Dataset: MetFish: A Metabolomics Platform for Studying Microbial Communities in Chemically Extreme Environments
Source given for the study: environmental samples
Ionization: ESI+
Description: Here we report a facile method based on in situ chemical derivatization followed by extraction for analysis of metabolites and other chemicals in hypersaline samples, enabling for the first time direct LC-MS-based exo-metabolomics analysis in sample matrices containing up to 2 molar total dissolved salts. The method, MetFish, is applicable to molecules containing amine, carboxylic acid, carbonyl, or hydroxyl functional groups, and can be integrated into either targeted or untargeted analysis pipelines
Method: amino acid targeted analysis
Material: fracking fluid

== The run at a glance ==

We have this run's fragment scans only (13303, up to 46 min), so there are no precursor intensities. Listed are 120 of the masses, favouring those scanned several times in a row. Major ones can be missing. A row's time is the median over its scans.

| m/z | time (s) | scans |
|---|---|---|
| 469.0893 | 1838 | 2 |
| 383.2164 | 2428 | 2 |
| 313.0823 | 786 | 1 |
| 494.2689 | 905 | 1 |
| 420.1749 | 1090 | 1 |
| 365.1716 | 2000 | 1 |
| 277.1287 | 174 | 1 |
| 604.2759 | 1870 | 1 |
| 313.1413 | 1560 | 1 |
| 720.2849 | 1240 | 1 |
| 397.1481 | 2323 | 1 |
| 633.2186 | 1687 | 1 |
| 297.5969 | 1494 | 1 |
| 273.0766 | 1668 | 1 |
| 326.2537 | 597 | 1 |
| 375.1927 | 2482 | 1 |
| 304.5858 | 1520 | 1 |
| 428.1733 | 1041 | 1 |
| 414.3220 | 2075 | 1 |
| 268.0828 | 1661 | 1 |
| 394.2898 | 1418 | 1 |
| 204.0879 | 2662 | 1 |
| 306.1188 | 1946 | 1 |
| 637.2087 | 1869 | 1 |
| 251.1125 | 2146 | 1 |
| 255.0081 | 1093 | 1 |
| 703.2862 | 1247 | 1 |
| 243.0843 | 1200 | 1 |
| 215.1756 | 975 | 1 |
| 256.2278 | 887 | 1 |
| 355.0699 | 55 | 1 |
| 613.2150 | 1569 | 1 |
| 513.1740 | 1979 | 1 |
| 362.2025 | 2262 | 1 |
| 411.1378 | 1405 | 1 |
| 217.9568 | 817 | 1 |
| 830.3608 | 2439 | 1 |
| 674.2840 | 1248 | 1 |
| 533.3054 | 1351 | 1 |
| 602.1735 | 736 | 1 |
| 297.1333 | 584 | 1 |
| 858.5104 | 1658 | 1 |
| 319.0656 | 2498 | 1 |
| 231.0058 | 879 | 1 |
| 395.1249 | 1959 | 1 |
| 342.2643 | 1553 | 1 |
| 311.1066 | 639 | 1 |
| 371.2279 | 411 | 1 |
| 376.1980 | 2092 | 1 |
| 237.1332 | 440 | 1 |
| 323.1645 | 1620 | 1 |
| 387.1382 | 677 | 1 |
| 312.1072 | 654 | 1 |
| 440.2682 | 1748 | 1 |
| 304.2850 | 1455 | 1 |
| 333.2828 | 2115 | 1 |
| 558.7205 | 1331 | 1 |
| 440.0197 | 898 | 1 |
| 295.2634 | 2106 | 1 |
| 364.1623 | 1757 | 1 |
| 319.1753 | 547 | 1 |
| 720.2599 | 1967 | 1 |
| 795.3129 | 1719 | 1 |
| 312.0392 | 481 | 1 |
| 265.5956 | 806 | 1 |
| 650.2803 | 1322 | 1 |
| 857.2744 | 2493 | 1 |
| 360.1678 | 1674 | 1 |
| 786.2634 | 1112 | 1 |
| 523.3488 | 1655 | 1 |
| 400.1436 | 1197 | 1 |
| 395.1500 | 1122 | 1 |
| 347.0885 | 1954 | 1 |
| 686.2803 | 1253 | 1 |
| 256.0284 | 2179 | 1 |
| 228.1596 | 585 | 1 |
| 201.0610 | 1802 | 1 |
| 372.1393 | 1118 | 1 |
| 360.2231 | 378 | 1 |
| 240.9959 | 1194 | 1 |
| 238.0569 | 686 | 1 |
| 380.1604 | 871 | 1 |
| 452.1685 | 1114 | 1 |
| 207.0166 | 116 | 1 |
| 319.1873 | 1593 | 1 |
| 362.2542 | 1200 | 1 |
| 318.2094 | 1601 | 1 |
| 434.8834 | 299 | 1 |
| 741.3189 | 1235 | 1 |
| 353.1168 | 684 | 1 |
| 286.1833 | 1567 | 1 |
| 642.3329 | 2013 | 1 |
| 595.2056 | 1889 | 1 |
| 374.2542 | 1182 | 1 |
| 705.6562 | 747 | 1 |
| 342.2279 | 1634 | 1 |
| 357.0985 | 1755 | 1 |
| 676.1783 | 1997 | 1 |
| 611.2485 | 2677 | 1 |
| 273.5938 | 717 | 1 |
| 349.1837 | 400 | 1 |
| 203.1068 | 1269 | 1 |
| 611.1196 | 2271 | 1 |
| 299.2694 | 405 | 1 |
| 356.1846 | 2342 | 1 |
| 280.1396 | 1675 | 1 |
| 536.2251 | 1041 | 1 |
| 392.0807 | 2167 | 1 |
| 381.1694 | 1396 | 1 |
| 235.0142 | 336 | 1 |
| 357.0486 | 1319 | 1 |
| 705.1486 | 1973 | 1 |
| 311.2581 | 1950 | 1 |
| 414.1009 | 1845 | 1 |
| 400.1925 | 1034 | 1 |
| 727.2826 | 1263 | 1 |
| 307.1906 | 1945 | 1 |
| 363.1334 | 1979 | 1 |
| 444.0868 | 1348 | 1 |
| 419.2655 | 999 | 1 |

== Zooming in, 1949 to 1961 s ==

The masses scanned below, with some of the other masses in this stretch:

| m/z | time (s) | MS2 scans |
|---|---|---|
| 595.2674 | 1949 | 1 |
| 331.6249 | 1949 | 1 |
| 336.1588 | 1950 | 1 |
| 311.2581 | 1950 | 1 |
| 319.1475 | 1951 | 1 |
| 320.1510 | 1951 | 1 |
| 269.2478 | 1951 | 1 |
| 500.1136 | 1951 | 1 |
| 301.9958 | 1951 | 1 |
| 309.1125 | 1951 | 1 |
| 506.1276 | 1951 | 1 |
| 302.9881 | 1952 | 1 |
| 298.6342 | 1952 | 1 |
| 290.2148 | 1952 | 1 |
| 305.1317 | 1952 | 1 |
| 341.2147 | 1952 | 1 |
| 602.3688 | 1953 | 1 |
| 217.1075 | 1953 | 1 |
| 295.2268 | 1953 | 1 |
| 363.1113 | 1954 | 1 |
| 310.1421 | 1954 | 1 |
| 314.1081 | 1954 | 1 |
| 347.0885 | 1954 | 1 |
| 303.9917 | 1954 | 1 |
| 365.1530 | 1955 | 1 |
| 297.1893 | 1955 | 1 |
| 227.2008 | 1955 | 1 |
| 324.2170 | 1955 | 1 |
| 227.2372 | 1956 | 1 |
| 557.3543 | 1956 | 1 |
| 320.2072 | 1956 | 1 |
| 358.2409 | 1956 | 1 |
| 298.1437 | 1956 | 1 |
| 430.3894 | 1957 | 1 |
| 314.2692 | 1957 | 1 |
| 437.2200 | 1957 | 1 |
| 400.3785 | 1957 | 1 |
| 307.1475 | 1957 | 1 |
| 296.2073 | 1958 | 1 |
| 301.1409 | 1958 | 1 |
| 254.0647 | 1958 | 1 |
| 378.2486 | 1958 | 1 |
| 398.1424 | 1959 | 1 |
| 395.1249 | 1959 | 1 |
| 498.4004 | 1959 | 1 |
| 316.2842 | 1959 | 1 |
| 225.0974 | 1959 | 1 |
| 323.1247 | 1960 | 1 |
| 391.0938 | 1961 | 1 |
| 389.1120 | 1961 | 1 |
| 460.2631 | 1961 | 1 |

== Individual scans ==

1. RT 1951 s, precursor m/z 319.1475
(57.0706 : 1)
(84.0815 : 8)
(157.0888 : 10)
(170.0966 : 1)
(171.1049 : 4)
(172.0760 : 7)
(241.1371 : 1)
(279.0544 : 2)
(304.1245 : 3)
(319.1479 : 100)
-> [M+H]+ of C17H22N2O2S, probably N,N-dimethyl-5-piperidin-1-ylsulfonylnaphthalen-1-amine, CN(C)c1cccc2c(S(=O)(=O)N3CCCCC3)cccc12. (p = 0.72). Class: Naphthalenes.
Structure candidates for C17H22N2O2S [M+H]+, most likely first:
N,N-dimethyl-5-piperidin-1-ylsulfonylnaphthalen-1-amine, CN(C)c1cccc2c(S(=O)(=O)N3CCCCC3)cccc12, p=0.72
something else, p=0.28
Assigned peaks:
m/z 57.0706 C4H9+
m/z 84.0815 C5H10N+ tetrahydropyridinium (piperidine type)
m/z 157.0888 C11H11N+•
m/z 172.0760 C11H10NO+
m/z 304.1245 C16H20N2O2S+•
m/z 319.1479 C17H23N2O2S+ precursor

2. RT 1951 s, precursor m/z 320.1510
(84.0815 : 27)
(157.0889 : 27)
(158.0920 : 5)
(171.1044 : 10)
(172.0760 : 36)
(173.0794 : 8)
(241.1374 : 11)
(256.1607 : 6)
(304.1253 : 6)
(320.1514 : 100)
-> Tentatively N,N-dimethyl-5-piperidin-1-ylsulfonylnaphthalen-1-amine, CN(C)c1cccc2c(S(=O)(=O)N3CCCCC3)cccc12 (C17H22N2O2S, [M+H]+). The selected precursor is its M+1 isotope peak. (p = 0.63)

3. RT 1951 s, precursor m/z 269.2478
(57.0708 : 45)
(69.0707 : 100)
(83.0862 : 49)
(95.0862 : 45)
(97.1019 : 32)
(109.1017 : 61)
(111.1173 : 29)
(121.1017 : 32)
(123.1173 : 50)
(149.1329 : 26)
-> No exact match. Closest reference: MG 16:1 ([M+H-H2O]+ 311.2581), shifted by -42.0106 (-C2H2O). That gives C17H33O2+. The link is tentative.
Assigned peaks:
m/z 57.0708 C4H9+
m/z 69.0707 C5H9+
m/z 83.0862 C6H11+
m/z 95.0862 C7H11+
m/z 97.1019 C7H13+
m/z 109.1017 C8H13+
m/z 111.1173 C8H15+
m/z 121.1017 C9H13+
m/z 123.1173 C9H15+

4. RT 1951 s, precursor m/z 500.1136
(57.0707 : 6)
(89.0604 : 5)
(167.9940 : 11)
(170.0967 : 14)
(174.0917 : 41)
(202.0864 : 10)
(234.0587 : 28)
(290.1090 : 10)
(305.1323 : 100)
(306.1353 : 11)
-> Low-mass fragments fit 57.0707 C4H9+. No formula scored well. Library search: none.

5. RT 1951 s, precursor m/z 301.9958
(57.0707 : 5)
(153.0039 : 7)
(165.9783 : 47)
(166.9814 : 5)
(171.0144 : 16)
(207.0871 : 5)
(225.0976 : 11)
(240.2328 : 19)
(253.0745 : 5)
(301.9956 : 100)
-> C14H9N2S3+; most likely C14H8N2S3 as [M+H]+. No structure assigned. The selected precursor is its M+1 isotope peak. (p = 0.86)

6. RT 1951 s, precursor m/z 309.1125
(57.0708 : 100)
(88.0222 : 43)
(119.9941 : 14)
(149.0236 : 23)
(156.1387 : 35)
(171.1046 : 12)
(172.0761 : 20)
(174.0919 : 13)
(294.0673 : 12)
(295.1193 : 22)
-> Best ion formula, uncertain: C19H17O4+.

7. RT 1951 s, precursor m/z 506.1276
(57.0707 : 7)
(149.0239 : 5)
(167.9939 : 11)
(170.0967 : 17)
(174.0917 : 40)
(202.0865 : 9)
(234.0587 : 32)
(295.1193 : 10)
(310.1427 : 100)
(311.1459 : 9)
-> Low-mass fragments fit 57.0707 C4H9+. No formula scored well. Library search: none.

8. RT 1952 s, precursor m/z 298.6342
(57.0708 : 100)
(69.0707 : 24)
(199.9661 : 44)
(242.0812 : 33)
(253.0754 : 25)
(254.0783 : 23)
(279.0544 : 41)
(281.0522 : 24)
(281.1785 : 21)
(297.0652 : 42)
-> Low-mass fragments fit 69.0707 C5H9+, 57.0708 C4H9+. No formula scored well. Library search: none.

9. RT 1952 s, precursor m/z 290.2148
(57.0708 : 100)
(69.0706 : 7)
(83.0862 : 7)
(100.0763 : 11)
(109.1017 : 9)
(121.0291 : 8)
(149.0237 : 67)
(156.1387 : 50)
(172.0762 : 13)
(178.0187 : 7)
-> Low-mass fragments fit 100.0763 C5H10NO+, 83.0862 C6H11+, 69.0706 C5H9+, 57.0708 C4H9+. No formula scored well. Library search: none.

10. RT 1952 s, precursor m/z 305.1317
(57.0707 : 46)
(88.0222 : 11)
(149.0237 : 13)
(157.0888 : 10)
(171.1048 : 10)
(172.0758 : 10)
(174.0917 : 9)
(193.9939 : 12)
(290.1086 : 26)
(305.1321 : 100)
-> Low-mass fragments fit 57.0707 C4H9+. Ranked ion formulas (unconfirmed): C16H21N2O2S+, score 0.17. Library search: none.

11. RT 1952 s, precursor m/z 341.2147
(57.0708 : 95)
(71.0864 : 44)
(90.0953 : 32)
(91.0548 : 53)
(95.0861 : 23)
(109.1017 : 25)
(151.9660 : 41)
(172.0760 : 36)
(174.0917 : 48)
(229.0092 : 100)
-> Best ion formula, uncertain: C19H33O3S+. (p = 0.56).
Assigned peaks:
m/z 57.0708 C4H9+
m/z 71.0864 C5H11+
m/z 91.0548 C7H7+
m/z 95.0861 C7H11+
m/z 109.1017 C8H13+

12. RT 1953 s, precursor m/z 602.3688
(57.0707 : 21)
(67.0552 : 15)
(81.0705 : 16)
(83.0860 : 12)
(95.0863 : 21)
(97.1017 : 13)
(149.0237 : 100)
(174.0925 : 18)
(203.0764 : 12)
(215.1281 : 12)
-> Low-mass fragments fit 97.1017 C7H13+, 95.0863 C7H11+, 83.0860 C6H11+, 81.0705 C6H9+, 67.0552 C5H7+, 57.0707 C4H9+. No formula scored well. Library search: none.

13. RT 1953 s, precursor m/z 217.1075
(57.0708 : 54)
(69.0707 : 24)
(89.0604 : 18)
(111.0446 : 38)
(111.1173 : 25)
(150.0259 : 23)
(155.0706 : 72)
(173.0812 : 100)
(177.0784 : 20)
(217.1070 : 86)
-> Best ion formula, uncertain: C10H17O5+. (p = 0.66).
Assigned peaks:
m/z 57.0708 C4H9+
m/z 69.0707 C5H9+
m/z 89.0604 C4H9O2+
m/z 111.0446 C6H7O2+
m/z 111.1173 C8H15+
m/z 155.0706 C8H11O3+ (loss of C2H6O2)
m/z 173.0812 C8H13O4+ (loss of C2H4O)
m/z 217.1070 C10H17O5+ precursor

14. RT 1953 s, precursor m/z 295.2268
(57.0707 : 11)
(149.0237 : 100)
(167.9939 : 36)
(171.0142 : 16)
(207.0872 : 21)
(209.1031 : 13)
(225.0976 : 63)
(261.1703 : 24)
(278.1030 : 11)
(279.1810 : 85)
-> Best ion formula, uncertain: C18H31O3+. This spectrum alone may not be enough to confirm it. Some main peaks are unassigned, so the spectrum may be mixed.

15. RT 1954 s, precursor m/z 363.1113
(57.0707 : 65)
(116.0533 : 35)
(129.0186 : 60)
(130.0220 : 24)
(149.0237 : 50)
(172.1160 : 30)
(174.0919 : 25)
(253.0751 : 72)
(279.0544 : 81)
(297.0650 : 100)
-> Low-mass fragments fit 57.0707 C4H9+. No formula scored well. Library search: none.

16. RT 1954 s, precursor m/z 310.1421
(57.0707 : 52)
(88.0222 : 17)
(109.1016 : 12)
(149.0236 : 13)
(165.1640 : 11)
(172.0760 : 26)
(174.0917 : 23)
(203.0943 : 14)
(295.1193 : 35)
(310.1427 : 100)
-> Low-mass fragments fit 109.1016 C8H13+, 57.0707 C4H9+. No formula scored well. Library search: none.

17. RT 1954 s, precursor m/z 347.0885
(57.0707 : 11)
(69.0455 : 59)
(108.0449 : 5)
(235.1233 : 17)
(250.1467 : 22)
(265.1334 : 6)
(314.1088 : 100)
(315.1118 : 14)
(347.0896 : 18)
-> Ranked ion formulas (unconfirmed): C17H19N2O2S2+, score 0.79. The first would be C17H18N2O2S2 as [M+H]+. Under C17H19N2O2S2+: assigned product ions: 235.1233 C16H15N2+, 108.0449 C6H6NO+, 69.0455 C3H5N2+, 57.0707 C4H9+. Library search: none.

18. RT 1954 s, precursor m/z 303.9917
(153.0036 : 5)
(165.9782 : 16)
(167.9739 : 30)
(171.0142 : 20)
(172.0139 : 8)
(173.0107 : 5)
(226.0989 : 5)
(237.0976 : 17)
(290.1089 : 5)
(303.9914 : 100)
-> Likely inorganic or metal-containing ion. This scan alone may not settle the call. (p = 0.78)

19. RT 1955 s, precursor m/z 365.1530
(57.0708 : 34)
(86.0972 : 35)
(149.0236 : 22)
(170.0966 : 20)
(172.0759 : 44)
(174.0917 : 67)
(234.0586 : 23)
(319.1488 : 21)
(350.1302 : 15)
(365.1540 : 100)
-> C18H25N2O4S+; most likely C18H24N2O4S as [M+H]+. No structure assigned. (p = 0.98).
Structure candidates for C18H24N2O4S [M+H]+, most likely first:
CC(C)CC(NS(=O)(=O)c1cccc2c(N(C)C)cccc12)C(=O)O, p=0.05
CCC(C)C(NS(=O)(=O)c1cccc2c(N(C)C)cccc12)C(=O)O, p=0.05
something else, p=0.90
Assigned peaks:
m/z 57.0708 C4H9+
m/z 86.0972 C5H12N+
m/z 149.0236 C8H5O3+
m/z 172.0759 C11H10NO+
m/z 234.0586 C12H12NO2S+
m/z 319.1488 C17H23N2O2S+ (loss of CH2O2)
m/z 350.1302 C17H22N2O4S+•
m/z 365.1540 C18H25N2O4S+ precursor

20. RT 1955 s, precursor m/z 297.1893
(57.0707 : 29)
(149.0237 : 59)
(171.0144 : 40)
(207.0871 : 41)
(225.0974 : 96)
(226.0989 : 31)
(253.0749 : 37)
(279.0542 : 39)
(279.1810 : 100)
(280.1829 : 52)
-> Low-mass fragments fit 57.0707 C4H9+. No formula scored well. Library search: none.

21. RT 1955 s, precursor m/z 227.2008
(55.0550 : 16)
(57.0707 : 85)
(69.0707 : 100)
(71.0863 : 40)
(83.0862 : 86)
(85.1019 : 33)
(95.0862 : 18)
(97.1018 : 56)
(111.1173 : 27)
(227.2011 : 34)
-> Composition C14H27O2+; not identified further. (p = 1.00).
Assigned peaks:
m/z 55.0550 C4H7+
m/z 57.0707 C4H9+
m/z 69.0707 C5H9+
m/z 71.0863 C5H11+
m/z 83.0862 C6H11+
m/z 85.1019 C6H13+
m/z 95.0862 C7H11+
m/z 97.1018 C7H13+
m/z 111.1173 C8H15+
m/z 227.2011 C14H27O2+ precursor

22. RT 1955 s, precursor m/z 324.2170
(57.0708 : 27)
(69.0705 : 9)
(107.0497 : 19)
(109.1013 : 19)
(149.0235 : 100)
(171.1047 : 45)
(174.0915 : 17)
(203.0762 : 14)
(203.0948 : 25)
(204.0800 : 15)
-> Best ion formula, uncertain: C18H30NO4+. (p = 0.85).
Assigned peaks:
m/z 57.0708 C4H9+
m/z 69.0705 C5H9+
m/z 107.0497 C7H7O+
m/z 109.1013 C8H13+
m/z 149.0235 C8H5O3+

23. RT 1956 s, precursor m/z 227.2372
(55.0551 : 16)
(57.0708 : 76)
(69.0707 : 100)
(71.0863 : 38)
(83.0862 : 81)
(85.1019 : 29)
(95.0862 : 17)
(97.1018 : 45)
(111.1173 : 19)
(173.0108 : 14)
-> Composition C15H31O+; not identified further. (p = 0.99).
Assigned peaks:
m/z 55.0551 C4H7+
m/z 57.0708 C4H9+
m/z 69.0707 C5H9+
m/z 71.0863 C5H11+
m/z 83.0862 C6H11+
m/z 85.1019 C6H13+
m/z 95.0862 C7H11+
m/z 97.1018 C7H13+
m/z 111.1173 C8H15+

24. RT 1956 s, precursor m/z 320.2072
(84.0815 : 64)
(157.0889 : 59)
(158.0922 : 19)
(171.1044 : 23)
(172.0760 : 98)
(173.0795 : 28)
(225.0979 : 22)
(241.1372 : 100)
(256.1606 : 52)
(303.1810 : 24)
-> Losses from the precursor: NH3 to 303.1810. Low-mass fragments fit 84.0815 C5H10N+. No formula scored well. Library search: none.

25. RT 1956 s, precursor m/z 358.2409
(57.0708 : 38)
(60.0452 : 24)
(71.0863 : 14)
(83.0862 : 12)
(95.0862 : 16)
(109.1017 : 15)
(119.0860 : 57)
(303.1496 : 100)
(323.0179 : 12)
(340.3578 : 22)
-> Composition C19H36NO3S+; not identified further. (p = 0.93).
Assigned peaks:
m/z 57.0708 C4H9+
m/z 71.0863 C5H11+
m/z 83.0862 C6H11+
m/z 95.0862 C7H11+
m/z 109.1017 C8H13+
m/z 119.0860 C9H11+

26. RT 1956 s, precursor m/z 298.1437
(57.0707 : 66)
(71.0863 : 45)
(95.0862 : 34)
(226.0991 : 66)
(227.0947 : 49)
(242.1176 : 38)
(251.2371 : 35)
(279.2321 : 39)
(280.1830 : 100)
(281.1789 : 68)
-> Best ion formula, uncertain: C18H20NO3+.

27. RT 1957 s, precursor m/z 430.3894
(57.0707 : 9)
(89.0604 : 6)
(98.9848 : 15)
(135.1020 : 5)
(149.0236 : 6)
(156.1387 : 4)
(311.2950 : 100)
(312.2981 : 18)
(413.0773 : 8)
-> Composition C25H52NO4+; not identified further. (p = 0.93).
Structure candidates for C25H52NO4 [M]+, most likely first:
bis(2-hydroxyethyl)-methyl-(2-octadecanoyloxyethyl)azanium, CCCCCCCCCCCCCCCCCC(=O)OCC[N+](C)(CCO)CCO, p=0.36
something else, p=0.64
Assigned peaks:
m/z 57.0707 C4H9+
m/z 135.1020 C6H15O3+
m/z 156.1387 C9H18NO+
m/z 311.2950 C20H39O2+

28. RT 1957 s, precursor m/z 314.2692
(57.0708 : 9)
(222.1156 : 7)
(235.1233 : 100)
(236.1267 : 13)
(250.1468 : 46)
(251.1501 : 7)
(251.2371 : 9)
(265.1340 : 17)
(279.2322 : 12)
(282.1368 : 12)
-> Best ion formula, uncertain: C18H36NO3+. Some main peaks are unassigned, so the spectrum may be mixed.

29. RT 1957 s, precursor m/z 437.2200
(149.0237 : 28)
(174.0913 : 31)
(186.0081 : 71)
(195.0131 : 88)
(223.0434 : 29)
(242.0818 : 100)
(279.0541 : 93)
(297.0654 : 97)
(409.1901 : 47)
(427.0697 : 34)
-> Losses from the precursor: C2H4 to 409.1901. No formula scored well. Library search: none.

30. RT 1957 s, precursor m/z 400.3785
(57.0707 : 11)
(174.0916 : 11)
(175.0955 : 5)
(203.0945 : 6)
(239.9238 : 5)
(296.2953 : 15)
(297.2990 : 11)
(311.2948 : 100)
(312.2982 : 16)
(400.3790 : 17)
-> Ranked ion formulas (unconfirmed): C24H50NO3+, score 0.63. The first would be C24H49NO3 as [M+H]+. Under C24H50NO3+: assigned product ions: 311.2948 C20H39O2+, 296.2953 C19H38NO+, 57.0707 C4H9+. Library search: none.

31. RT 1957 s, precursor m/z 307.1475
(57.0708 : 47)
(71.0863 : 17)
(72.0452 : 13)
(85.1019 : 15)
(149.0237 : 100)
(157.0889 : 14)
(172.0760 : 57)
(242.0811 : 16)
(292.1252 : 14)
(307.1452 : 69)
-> Low-mass fragments fit 85.1019 C6H13+, 72.0452 C3H6NO+, 71.0863 C5H11+, 57.0708 C4H9+. No formula scored well. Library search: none.

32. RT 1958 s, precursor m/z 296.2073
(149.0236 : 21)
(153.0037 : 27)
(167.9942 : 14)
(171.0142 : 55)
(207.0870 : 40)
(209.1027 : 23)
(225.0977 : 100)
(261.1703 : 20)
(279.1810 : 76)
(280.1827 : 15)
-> Best ion formula, uncertain: C13H30NO6+. This spectrum alone may not be enough to confirm it. Some main peaks are unassigned, so the spectrum may be mixed.

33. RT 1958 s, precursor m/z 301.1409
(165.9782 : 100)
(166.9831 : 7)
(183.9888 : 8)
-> Composition C16H22NaO4+; not identified further. Another ion of the same compound would help confirm this.

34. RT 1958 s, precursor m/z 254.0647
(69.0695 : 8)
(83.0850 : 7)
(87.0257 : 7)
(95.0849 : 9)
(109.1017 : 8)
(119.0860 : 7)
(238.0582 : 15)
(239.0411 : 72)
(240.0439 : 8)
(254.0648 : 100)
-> Low-mass fragments fit 69.0695 C5H9+. Ranked ion formulas (unconfirmed): C15H12NOS+, score 0.14. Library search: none.

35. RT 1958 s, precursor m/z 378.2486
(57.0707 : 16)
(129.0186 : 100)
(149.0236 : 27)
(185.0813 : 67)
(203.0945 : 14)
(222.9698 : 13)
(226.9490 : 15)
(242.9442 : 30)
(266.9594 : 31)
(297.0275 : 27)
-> Tentatively Tributyl citrate, CCCCOC(=O)CC(O)(CC(=O)OCCCC)C(=O)OCCCC (C18H32O7, [M+NH4]+). (p = 0.57). Class: Carboxylic acids and derivatives.
Structure candidates for C18H32O7 [M+NH4]+, most likely first:
Tributyl citrate, CCCCOC(=O)CC(O)(CC(=O)OCCCC)C(=O)OCCCC, p=0.57
tris(2-methylpropyl) 2-hydroxypropane-1,2,3-tricarboxylate, CC(C)COC(=O)CC(O)(CC(=O)OCC(C)C)C(=O)OCC(C)C, p=0.07
2-(2-dodecoxy-2-oxoethyl)-2-hydroxybutanedioic acid, CCCCCCCCCCCCOC(=O)CC(O)(CC(=O)O)C(=O)O, p=0.03
something else, p=0.33
Assigned peaks:
m/z 57.0707 C4H9+
m/z 129.0186 C5H5O4+
m/z 149.0236 C8H5O3+
m/z 185.0813 C9H13O4+
m/z 203.0945 C12H13NO2+•

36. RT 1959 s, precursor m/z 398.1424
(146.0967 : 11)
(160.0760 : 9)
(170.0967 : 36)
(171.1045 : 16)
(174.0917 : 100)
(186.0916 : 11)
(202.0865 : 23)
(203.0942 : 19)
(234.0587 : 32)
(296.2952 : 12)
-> C22H24NO4S+; most likely C22H23NO4S as [M+H]+. No structure assigned. (p = 0.79).
Assigned peaks:
m/z 146.0967 C10H12N+
m/z 160.0760 C10H10NO+
m/z 186.0916 C12H12NO+
m/z 202.0865 C12H12NO2+
m/z 203.0942 C12H13NO2+•
m/z 234.0587 C12H12NO2S+

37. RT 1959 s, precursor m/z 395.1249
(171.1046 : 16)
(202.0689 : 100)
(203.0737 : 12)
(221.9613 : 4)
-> Ranked ion formulas (unconfirmed): C16H24N2NaO6S+, score 0.09. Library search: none.

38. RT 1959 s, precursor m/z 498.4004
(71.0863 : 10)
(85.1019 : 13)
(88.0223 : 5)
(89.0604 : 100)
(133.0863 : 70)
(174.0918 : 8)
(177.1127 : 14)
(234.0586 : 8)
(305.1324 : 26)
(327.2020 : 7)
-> [M+NH4]+ of C25H52O8; a weak lead is CCCCCCCCCCCOCCOCCOCCOCCOCCOCCOCCO or something close to it. (p = 0.52).
Assigned peaks:
m/z 71.0863 C5H11+
m/z 85.1019 C6H13+
m/z 89.0604 C4H9O2+
m/z 133.0863 C6H13O3+
m/z 177.1127 C8H17O4+
m/z 327.2020 C14H31O8+

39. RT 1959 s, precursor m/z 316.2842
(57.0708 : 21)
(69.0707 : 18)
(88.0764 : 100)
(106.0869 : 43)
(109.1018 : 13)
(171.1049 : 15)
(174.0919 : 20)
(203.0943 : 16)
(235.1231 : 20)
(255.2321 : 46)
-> Best ion formula, uncertain: C18H38NO3+. (p = 0.83).
Assigned peaks:
m/z 57.0708 C4H9+
m/z 69.0707 C5H9+
m/z 109.1018 C8H13+
m/z 255.2321 C16H31O2+ (loss of C2H7NO)

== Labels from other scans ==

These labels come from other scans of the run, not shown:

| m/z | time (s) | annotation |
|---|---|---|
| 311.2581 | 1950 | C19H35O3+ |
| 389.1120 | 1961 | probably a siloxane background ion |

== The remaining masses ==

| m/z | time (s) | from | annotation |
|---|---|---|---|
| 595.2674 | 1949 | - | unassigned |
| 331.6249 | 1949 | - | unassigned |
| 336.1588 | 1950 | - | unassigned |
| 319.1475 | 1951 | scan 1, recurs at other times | likely N,N-dimethyl-5-piperidin-1-ylsulfonylnaphthalen-1-amine, C17H22N2O2S [M+H]+ (perhaps background, or a peak's tail) |
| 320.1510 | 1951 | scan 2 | perhaps an isotope peak of C17H23N2O2S+ |
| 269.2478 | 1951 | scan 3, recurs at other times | C17H33O2+ (perhaps background, or a peak's tail) |
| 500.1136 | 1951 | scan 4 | unassigned |
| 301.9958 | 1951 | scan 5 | perhaps an isotope peak of C14H9N2S3+ |
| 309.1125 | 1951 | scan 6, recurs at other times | tentatively C19H17O4+ (perhaps background, or a peak's tail) |
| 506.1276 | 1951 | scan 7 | unassigned |
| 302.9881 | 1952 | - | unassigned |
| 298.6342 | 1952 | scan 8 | unassigned |
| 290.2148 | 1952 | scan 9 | unassigned |
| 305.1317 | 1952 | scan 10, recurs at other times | unassigned (perhaps background, or a peak's tail) |
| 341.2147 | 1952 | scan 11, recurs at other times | tentatively C19H33O3S+ (perhaps background, or a peak's tail) |
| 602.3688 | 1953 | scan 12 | unassigned |
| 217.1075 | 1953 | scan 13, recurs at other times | tentatively C10H17O5+ (perhaps background, or a peak's tail) |
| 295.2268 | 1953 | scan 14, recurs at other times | tentatively C18H31O3+ (the spectrum may be mixed) (perhaps background, or a peak's tail) |
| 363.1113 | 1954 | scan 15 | unassigned |
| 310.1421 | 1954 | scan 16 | unassigned |
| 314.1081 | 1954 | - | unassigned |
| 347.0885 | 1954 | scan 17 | unassigned |
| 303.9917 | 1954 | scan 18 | probably an inorganic or metal-containing ion |
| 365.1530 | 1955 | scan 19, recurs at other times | probably C18H24N2O4S [M+H]+ (perhaps background, or a peak's tail) |
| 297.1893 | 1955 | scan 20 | unassigned |
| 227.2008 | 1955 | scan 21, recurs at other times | C14H27O2+ (perhaps background, or a peak's tail) |
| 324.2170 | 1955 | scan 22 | tentatively C18H30NO4+ |
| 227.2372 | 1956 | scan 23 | C15H31O+ |
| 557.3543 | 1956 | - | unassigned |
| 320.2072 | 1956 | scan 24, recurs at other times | unassigned (perhaps background, or a peak's tail) |
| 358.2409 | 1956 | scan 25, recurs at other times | C19H36NO3S+ (perhaps background, or a peak's tail) |
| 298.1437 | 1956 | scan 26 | tentatively C18H20NO3+ |
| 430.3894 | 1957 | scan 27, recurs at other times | C25H52NO4+ (perhaps background, or a peak's tail) |
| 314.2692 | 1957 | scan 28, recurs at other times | tentatively C18H36NO3+ (the spectrum may be mixed) (perhaps background, or a peak's tail) |
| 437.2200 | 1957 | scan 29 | unassigned |
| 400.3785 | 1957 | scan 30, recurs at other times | unassigned (perhaps background, or a peak's tail) |
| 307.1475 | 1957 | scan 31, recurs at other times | unassigned (perhaps background, or a peak's tail) |
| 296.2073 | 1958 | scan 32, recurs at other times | tentatively C13H30NO6+ (the spectrum may be mixed) (perhaps background, or a peak's tail) |
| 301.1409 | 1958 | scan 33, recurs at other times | probably C16H22NaO4+ (perhaps background, or a peak's tail) |
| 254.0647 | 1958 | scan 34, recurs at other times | unassigned (perhaps background, or a peak's tail) |
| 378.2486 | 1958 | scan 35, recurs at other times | tentatively Tributyl citrate, C18H32O7 [M+NH4]+, usually a lab contaminant (perhaps background, or a peak's tail) |
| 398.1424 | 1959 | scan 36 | probably C22H23NO4S [M+H]+ |
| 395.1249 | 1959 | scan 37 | unassigned |
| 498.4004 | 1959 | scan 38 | tentatively CCCCCCCCCCCOCCOCCOCCOCCOCCOCCOCCO or an isomer, C25H52O8 [M+NH4]+, usually a lab contaminant |
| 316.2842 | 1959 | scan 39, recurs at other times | tentatively C18H38NO3+ (perhaps background, or a peak's tail) |
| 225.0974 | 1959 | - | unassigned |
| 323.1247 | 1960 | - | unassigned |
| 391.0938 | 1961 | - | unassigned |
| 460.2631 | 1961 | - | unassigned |